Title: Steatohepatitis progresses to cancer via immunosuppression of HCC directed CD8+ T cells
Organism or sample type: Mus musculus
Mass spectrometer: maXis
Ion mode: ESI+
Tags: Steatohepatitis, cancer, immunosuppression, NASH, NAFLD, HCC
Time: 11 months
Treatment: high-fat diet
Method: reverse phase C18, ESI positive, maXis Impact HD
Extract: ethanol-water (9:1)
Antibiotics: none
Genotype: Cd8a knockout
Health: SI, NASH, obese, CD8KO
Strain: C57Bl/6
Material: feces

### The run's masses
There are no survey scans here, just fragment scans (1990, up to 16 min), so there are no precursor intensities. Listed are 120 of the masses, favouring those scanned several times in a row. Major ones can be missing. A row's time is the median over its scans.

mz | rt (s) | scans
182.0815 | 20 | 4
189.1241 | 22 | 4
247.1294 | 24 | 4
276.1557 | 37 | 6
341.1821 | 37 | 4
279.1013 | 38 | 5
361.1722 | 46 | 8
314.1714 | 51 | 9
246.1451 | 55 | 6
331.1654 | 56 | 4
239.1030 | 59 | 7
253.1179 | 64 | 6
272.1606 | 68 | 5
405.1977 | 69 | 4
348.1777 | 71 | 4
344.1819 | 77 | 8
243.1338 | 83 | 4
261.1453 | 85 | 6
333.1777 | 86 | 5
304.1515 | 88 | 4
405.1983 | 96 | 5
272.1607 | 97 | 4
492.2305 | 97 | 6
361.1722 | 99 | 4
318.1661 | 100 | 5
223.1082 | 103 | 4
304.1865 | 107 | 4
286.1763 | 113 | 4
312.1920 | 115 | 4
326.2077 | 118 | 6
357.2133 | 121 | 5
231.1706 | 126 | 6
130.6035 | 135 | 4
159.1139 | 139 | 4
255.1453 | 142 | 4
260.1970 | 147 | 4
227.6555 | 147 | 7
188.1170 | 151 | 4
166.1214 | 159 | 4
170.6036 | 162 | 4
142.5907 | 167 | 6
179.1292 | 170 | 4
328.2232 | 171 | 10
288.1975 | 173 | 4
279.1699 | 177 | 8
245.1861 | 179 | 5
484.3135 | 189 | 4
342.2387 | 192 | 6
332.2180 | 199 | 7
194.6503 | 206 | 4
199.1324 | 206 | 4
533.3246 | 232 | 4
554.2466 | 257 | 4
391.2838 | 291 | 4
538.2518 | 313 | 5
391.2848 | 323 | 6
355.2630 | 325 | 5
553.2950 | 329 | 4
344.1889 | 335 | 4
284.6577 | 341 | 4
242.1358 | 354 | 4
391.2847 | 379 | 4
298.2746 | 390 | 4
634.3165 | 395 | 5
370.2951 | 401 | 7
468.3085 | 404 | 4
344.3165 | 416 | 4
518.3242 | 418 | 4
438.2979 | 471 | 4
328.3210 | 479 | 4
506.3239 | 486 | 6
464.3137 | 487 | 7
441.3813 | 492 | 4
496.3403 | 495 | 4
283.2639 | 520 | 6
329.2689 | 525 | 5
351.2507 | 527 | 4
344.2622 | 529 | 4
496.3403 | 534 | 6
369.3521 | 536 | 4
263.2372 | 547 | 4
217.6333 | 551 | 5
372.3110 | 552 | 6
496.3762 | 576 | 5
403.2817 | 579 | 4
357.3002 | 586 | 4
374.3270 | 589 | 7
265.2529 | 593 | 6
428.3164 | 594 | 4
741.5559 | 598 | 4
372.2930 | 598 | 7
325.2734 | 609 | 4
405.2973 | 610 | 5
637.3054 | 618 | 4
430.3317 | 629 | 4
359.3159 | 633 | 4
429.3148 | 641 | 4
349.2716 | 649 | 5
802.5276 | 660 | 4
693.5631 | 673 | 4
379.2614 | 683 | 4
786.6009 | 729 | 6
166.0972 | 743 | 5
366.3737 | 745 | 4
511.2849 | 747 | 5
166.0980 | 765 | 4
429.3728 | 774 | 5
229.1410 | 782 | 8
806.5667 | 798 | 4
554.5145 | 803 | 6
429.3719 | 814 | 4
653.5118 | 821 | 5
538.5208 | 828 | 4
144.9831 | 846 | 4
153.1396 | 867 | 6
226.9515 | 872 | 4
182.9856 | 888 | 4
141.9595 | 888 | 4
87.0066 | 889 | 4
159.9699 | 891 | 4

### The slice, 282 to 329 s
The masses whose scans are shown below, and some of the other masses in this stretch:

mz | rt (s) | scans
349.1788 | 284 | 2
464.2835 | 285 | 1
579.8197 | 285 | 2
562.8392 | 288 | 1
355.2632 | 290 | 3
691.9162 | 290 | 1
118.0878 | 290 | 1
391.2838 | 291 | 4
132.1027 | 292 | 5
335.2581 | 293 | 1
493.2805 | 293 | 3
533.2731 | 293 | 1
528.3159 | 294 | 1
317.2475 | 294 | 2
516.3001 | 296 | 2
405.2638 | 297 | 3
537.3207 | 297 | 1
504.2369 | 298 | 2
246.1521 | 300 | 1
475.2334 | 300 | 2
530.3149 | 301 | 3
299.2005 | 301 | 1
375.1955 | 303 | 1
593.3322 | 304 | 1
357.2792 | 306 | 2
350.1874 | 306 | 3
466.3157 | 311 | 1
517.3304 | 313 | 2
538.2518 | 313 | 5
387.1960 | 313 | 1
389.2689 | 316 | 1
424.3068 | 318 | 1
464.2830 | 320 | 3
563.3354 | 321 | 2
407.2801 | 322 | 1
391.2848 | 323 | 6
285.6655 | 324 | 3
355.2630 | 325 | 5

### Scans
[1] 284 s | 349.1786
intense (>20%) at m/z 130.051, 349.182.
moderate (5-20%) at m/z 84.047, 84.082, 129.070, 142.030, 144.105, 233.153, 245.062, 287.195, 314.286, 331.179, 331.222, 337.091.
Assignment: Fragments with one fitting formula: 130.051 C5H8NO3+, 129.070 C10H9+, 84.082 C5H10N+. Commonly read as 84.082 (lysine or pipecolate immonium), though other structures fit. No confident formula. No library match.

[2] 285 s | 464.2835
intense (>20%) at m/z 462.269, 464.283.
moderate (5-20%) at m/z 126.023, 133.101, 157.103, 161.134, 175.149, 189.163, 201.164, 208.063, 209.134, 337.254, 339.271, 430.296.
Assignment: Ion formula probably C26H42NO4S+.

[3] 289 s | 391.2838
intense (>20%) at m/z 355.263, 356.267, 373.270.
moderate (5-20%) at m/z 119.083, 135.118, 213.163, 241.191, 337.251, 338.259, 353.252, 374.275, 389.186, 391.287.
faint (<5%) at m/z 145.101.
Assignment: Composition C24H39O4+; not identified further. A better scan would help confirm this. Estimated probability 0.98.
Peak assignments:
- m/z 135.118 C10H15+
- m/z 145.101 C11H13+
- m/z 355.263 C24H35O2+
- m/z 391.287 C24H39O4+ (precursor)

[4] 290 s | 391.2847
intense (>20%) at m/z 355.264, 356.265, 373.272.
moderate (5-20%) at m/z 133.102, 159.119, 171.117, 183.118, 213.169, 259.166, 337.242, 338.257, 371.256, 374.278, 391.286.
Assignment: Composition C24H39O4+; not identified further. A better scan would help confirm this. Estimated probability 0.98.
Peak assignments:
- m/z 133.102 C10H13+
- m/z 171.117 C13H15+
- m/z 183.118 C14H15+
- m/z 355.264 C24H35O2+
- m/z 391.286 C24H39O4+ (precursor)

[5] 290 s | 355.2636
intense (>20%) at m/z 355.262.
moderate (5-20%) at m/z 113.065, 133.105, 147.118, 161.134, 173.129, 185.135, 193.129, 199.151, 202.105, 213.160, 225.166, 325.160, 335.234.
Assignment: Fragments with one fitting formula: 161.134 C12H17+, 147.118 C11H15+. No confident formula. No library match.

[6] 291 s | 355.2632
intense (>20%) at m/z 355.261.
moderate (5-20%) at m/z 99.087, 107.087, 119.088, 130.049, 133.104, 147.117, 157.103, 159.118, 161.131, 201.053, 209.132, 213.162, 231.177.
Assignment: Fragments with one fitting formula: 147.117 C11H15+. No confident formula. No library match.

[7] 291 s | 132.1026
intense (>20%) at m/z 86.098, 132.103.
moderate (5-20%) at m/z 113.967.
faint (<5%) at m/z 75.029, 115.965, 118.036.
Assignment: Ion formula probably C6H14NO2+.

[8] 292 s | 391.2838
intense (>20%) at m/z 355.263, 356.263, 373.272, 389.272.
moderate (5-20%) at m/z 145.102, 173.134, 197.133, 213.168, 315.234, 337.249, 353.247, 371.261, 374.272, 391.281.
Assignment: Composition C24H39O4+; not identified further. Estimated probability 1.00. Likely class: Steroids and steroid derivatives.
Peak assignments:
- m/z 145.102 C11H13+
- m/z 173.134 C13H17+
- m/z 197.133 C15H17+
- m/z 315.234 C21H31O2+
- m/z 355.263 C24H35O2+
- m/z 391.281 C24H39O4+ (precursor)

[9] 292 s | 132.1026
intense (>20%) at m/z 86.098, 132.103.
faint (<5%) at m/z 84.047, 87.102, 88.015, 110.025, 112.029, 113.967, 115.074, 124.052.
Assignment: Composition C6H14NO2+; not identified further. A better scan would help confirm this.

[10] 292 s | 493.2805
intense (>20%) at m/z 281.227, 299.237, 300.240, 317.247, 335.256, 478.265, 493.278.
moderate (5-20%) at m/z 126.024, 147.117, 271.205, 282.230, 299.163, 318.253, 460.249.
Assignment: Ion formula probably C27H41O8+. A better scan would help confirm this. Estimated probability 0.75.
Peak assignments:
- m/z 147.117 C11H15+
- m/z 271.205 C19H27O+
- m/z 281.227 C21H29+
- m/z 299.237 C21H31O+
- m/z 317.247 C21H33O2+
- m/z 460.249 C26H36O7+•
- m/z 493.278 C27H41O8+ (precursor)

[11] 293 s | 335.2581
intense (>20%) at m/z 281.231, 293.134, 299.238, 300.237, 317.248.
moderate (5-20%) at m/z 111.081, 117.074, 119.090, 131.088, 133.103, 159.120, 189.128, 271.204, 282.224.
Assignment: Composition C21H35O3+; not identified further. Estimated probability 0.99.
Chance of each structure for C21H34O3 [M+H]+:
- CC(=O)C1CCC2C3CC(O)C4CC(O)CCC4(C)C3CCC12C 25%
- 5alpha-pregnan-3alpha,11beta-diol-20-one, CC(=O)C1CCC2C3CCC4CC(O)CCC4(C)C3C(O)CC12C 14%
- 3alpha,12alpha-Dihydroxy-5beta-pregnan-20-one, CC(=O)C1CCC2C3CCC4CC(O)CCC4(C)C3CC(O)C12C 11%
- none of these 50%
Peak assignments:
- m/z 111.081 C7H11O+
- m/z 189.128 C13H17O+
- m/z 299.238 C21H31O+
- m/z 317.248 C21H33O2+

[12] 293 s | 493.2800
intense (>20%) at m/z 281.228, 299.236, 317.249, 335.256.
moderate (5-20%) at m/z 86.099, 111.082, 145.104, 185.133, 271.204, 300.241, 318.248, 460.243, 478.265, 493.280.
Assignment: Ion formula probably C27H41O8+. Estimated probability 0.59.
Peak assignments:
- m/z 111.082 C7H11O+
- m/z 185.133 C14H17+
- m/z 281.228 C21H29+
- m/z 299.236 C21H31O+
- m/z 317.249 C21H33O2+
- m/z 493.280 C27H41O8+ (precursor)

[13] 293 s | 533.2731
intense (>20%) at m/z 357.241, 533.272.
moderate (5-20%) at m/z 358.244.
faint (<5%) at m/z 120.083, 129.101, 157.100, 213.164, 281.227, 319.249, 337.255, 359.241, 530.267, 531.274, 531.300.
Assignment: Ion formula probably C27H42NaO9+. Estimated probability 0.73.
Peak assignments:
- m/z 213.164 C16H21+
- m/z 281.227 C21H29+
- m/z 319.249 C17H35O5+
- m/z 337.255 C24H33O+
- m/z 357.241 C21H34NaO3+
- m/z 359.241 C17H36NaO6+
- m/z 533.272 C27H42NaO9+ (precursor)

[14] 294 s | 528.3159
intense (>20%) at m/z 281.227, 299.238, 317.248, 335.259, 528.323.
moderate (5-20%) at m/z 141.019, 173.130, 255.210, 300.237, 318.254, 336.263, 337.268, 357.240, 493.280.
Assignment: Ion formula probably C27H46NO9+. Estimated probability 0.76.
Peak assignments:
- m/z 141.019 C6H5O4+
- m/z 281.227 C21H29+
- m/z 299.238 C21H31O+
- m/z 317.248 C21H33O2+
- m/z 335.259 C21H35O3+
- m/z 493.280 C27H41O8+
- m/z 528.323 C27H46NO9+ (precursor)

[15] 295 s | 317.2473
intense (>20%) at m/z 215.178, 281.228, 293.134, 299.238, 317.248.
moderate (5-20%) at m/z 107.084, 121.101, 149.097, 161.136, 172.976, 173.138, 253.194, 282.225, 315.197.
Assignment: Composition C21H33O2+; not identified further. Much of the strong signal is not assigned to this ion.

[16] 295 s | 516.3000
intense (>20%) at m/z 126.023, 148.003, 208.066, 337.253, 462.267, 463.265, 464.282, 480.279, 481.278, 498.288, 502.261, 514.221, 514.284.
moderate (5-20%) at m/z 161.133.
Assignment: Composition C26H46NO7S+; not identified further.

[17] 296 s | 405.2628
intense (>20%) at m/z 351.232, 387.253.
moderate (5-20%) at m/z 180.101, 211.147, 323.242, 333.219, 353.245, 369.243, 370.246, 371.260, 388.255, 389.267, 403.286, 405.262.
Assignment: Composition C24H37O5+; not identified further. Estimated probability 0.98. Likely class: Steroids and steroid derivatives. A better scan would help confirm this.
Peak assignments:
- m/z 351.232 C24H31O2+
- m/z 369.243 C24H33O3+
- m/z 387.253 C24H35O4+
- m/z 405.262 C24H37O5+ (precursor)

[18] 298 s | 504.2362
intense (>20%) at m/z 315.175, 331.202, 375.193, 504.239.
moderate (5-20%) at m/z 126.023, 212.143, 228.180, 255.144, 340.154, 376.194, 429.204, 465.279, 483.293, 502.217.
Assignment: Neutral losses: C2H5NO2 to 429.204, C5H7NO3 to 375.193. No confident formula. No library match.

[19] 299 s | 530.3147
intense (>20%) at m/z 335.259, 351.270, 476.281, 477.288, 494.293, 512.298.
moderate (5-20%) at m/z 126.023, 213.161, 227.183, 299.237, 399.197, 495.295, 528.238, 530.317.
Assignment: Ion formula probably C27H48NO7S+. Estimated probability 0.84. Likely class: Steroids and steroid derivatives.
Chance of each structure for C27H47NO7S [M+H]+:
- CCC12C(O)CC3C(C(O)CC4CC(O)CCC43C)C1CCC2C(C)CCC(=O)NCCS(=O)(=O)O 4%
- CC(CCC(=O)NCC(C)S(=O)(=O)O)C1CCC2C3C(O)CC4CC(O)CCC4(C)C3CC(O)C12C 4%
- CC(CCC(=O)N(C)CCS(=O)(=O)O)C1CCC2C3C(O)CC4CC(O)CCC4(C)C3CC(O)C12C 3%
- CC(CS(=O)(=O)O)NC(=O)CCC(C)C1CCC2C3C(O)CC4CC(O)CCC4(C)C3CC(O)C12C 3%
- none of these 86%
Peak assignments:
- m/z 126.023 C2H8NO3S+
- m/z 227.183 C14H27S+
- m/z 299.237 C21H31O+
- m/z 335.259 C21H35O3+
- m/z 351.270 C25H35O+
- m/z 477.288 C24H45O7S+
- m/z 494.293 C27H44NO5S+
- m/z 530.317 C27H48NO7S+ (precursor)

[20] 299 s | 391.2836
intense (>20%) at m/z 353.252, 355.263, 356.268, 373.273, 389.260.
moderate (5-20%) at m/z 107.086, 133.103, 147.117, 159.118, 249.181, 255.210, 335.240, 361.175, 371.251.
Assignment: Composition C24H39O4+; not identified further.

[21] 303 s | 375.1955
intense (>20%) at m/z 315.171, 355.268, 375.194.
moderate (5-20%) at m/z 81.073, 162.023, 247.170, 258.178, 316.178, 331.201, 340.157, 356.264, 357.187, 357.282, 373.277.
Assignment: Neutral losses: H2O to 357.187. No confident formula. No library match.

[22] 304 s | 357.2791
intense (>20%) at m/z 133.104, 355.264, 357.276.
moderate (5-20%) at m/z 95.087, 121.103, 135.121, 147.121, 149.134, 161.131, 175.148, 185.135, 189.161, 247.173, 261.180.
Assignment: Fragments with one fitting formula: 149.134 C11H17+. No confident formula. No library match.

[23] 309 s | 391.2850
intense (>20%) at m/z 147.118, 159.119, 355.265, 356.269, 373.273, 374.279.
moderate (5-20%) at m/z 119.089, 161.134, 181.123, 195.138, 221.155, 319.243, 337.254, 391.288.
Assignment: Composition C24H39O4+; not identified further. Estimated probability 1.00. Likely class: Steroids and steroid derivatives.
Peak assignments:
- m/z 147.118 C11H15+
- m/z 181.123 C11H17O2+
- m/z 195.138 C12H19O2+
- m/z 221.155 C14H21O2+
- m/z 319.243 C24H31+
- m/z 337.254 C24H33O+
- m/z 355.265 C24H35O2+
- m/z 373.273 C24H37O3+
- m/z 391.288 C24H39O4+ (precursor)

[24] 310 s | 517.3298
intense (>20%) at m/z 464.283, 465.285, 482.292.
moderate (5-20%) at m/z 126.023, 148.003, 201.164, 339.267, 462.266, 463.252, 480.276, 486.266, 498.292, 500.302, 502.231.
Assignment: Tentatively Taurodeoxycholic acid, CC(CCC(=O)NCCS(=O)(=O)O)C1CCC2C3CCC4CC(O)CCC4(C)C3CC(O)C12C or a related isomer (C26H45NO6S, [M+NH4]+). Estimated probability 0.56. Likely class: Steroids and steroid derivatives.
Chance of each structure for C26H45NO6S [M+NH4]+:
- Taurodeoxycholic acid, CC(CCC(=O)NCCS(=O)(=O)O)C1CCC2C3CCC4CC(O)CCC4(C)C3CC(O)C12C 36%
- CC(CCC(=O)NCCS(=O)(=O)O)C1CCC2C1C(C)CC1C2C(O)CC2CC(O)CCC21C 9%
- CC(CCC(=O)NCCS(=O)(=O)O)C1CCC2C3C(O)CC4C(O)CCCC4(C)C3CCC12C 7%
- none of these 48%
Peak assignments:
- m/z 126.023 C2H8NO3S+
- m/z 201.164 C15H21+
- m/z 339.267 C19H35N2O3+
- m/z 464.283 C26H42NO4S+

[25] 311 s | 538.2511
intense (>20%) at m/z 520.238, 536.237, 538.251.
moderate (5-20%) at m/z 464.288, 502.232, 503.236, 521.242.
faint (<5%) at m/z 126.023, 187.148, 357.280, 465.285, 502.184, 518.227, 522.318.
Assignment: Neutral losses: 2 H2O to 502.232. No confident formula. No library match.

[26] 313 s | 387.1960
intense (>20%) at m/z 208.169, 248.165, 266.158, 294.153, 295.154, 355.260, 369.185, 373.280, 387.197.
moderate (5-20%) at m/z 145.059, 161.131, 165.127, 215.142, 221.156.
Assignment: No confident formula. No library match.

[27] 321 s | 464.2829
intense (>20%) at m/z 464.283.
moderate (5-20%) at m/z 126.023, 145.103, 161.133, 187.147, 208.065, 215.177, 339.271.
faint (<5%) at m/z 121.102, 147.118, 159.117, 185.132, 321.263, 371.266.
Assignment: Composition C26H42NO4S+; not identified further. Estimated probability 1.00. Likely class: Steroids and steroid derivatives.
Peak assignments:
- m/z 121.102 C9H13+
- m/z 126.023 C2H8NO3S+
- m/z 145.103 C11H13+
- m/z 147.118 C11H15+
- m/z 159.117 C12H15+
- m/z 161.133 C12H17+
- m/z 208.065 C7H14NO4S+
- m/z 321.263 C21H37S+
- m/z 371.266 C24H37NS+•
- m/z 464.283 C26H42NO4S+ (precursor)

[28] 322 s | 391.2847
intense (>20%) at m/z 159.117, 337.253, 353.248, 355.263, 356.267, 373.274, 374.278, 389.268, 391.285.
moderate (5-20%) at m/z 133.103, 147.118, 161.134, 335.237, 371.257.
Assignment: Composition C24H39O4+; not identified further. Estimated probability 1.00. Likely class: Steroids and steroid derivatives.
Peak assignments:
- m/z 133.103 C10H13+
- m/z 147.118 C11H15+
- m/z 159.117 C12H15+
- m/z 337.253 C24H33O+
- m/z 355.263 C24H35O2+
- m/z 373.274 C24H37O3+
- m/z 391.285 C24H39O4+ (precursor)

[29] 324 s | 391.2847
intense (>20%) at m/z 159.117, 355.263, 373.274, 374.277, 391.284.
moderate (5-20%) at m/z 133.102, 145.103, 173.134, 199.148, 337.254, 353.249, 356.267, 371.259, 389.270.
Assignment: Composition C24H39O4+; not identified further. Estimated probability 1.00. Likely class: Steroids and steroid derivatives.
Peak assignments:
- m/z 133.102 C10H13+
- m/z 159.117 C12H15+
- m/z 173.134 C13H17+
- m/z 199.148 C15H19+
- m/z 337.254 C24H33O+
- m/z 355.263 C24H35O2+
- m/z 373.274 C24H37O3+
- m/z 391.284 C24H39O4+ (precursor)

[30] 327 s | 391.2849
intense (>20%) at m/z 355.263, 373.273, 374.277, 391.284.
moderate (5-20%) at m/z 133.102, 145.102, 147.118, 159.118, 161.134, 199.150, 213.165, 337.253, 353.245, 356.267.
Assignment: Composition C24H39O4+; not identified further. Estimated probability 1.00. Likely class: Steroids and steroid derivatives.
Peak assignments:
- m/z 133.102 C10H13+
- m/z 145.102 C11H13+
- m/z 147.118 C11H15+
- m/z 159.118 C12H15+
- m/z 161.134 C12H17+
- m/z 199.150 C15H19+
- m/z 213.165 C16H21+
- m/z 337.253 C24H33O+
- m/z 355.263 C24H35O2+
- m/z 373.273 C24H37O3+
- m/z 391.284 C24H39O4+ (precursor)

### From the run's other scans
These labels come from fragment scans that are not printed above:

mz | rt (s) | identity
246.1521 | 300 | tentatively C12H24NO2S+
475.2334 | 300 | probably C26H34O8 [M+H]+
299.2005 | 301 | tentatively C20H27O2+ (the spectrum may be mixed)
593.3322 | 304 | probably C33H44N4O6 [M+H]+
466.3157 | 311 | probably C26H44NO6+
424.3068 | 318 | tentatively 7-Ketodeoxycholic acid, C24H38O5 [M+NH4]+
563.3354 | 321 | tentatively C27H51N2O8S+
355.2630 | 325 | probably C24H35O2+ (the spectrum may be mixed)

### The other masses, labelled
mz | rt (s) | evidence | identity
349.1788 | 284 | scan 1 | unlabelled
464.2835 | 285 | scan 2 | tentatively C26H42NO4S+
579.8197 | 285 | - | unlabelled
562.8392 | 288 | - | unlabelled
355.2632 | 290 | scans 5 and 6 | unlabelled
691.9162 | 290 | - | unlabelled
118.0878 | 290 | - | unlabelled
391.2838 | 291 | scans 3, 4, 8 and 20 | probably C24H39O4+
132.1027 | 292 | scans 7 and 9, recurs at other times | tentatively C6H14NO2+ (perhaps background, or a peak's tail)
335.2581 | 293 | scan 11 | C21H35O3+
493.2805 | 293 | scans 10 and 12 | tentatively C27H41O8+
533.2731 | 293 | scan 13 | tentatively C27H42NaO9+
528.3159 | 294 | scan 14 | tentatively C27H46NO9+
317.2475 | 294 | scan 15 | probably C21H33O2+ (the spectrum may be mixed)
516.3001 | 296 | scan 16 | probably C26H46NO7S+
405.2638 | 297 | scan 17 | probably C24H37O5+
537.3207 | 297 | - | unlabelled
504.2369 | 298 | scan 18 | unlabelled
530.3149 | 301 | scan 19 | tentatively C27H48NO7S+
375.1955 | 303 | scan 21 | unlabelled
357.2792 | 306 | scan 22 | unlabelled
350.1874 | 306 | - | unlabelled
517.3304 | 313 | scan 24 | tentatively Taurodeoxycholic acid or an isomer, C26H45NO6S [M+NH4]+
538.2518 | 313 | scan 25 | unlabelled
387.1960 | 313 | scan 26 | unlabelled
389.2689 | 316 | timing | probably [M+H-H2O]+ of the molecule that gives 424.3068 (tentatively 7-Ketodeoxycholic acid)
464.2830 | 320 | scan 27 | C26H42NO4S+
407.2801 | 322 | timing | probably [M+H]+ of the molecule that gives 424.3068 (tentatively 7-Ketodeoxycholic acid)
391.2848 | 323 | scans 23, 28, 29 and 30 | C24H39O4+
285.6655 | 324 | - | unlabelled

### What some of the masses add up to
- At 318 s, 3 masses probably come from one molecule, tentatively 7-Ketodeoxycholic acid (C24H38O5): 424.3068 [M+NH4]+, 407.2801 [M+H]+ and 389.2689 [M+H-H2O]+.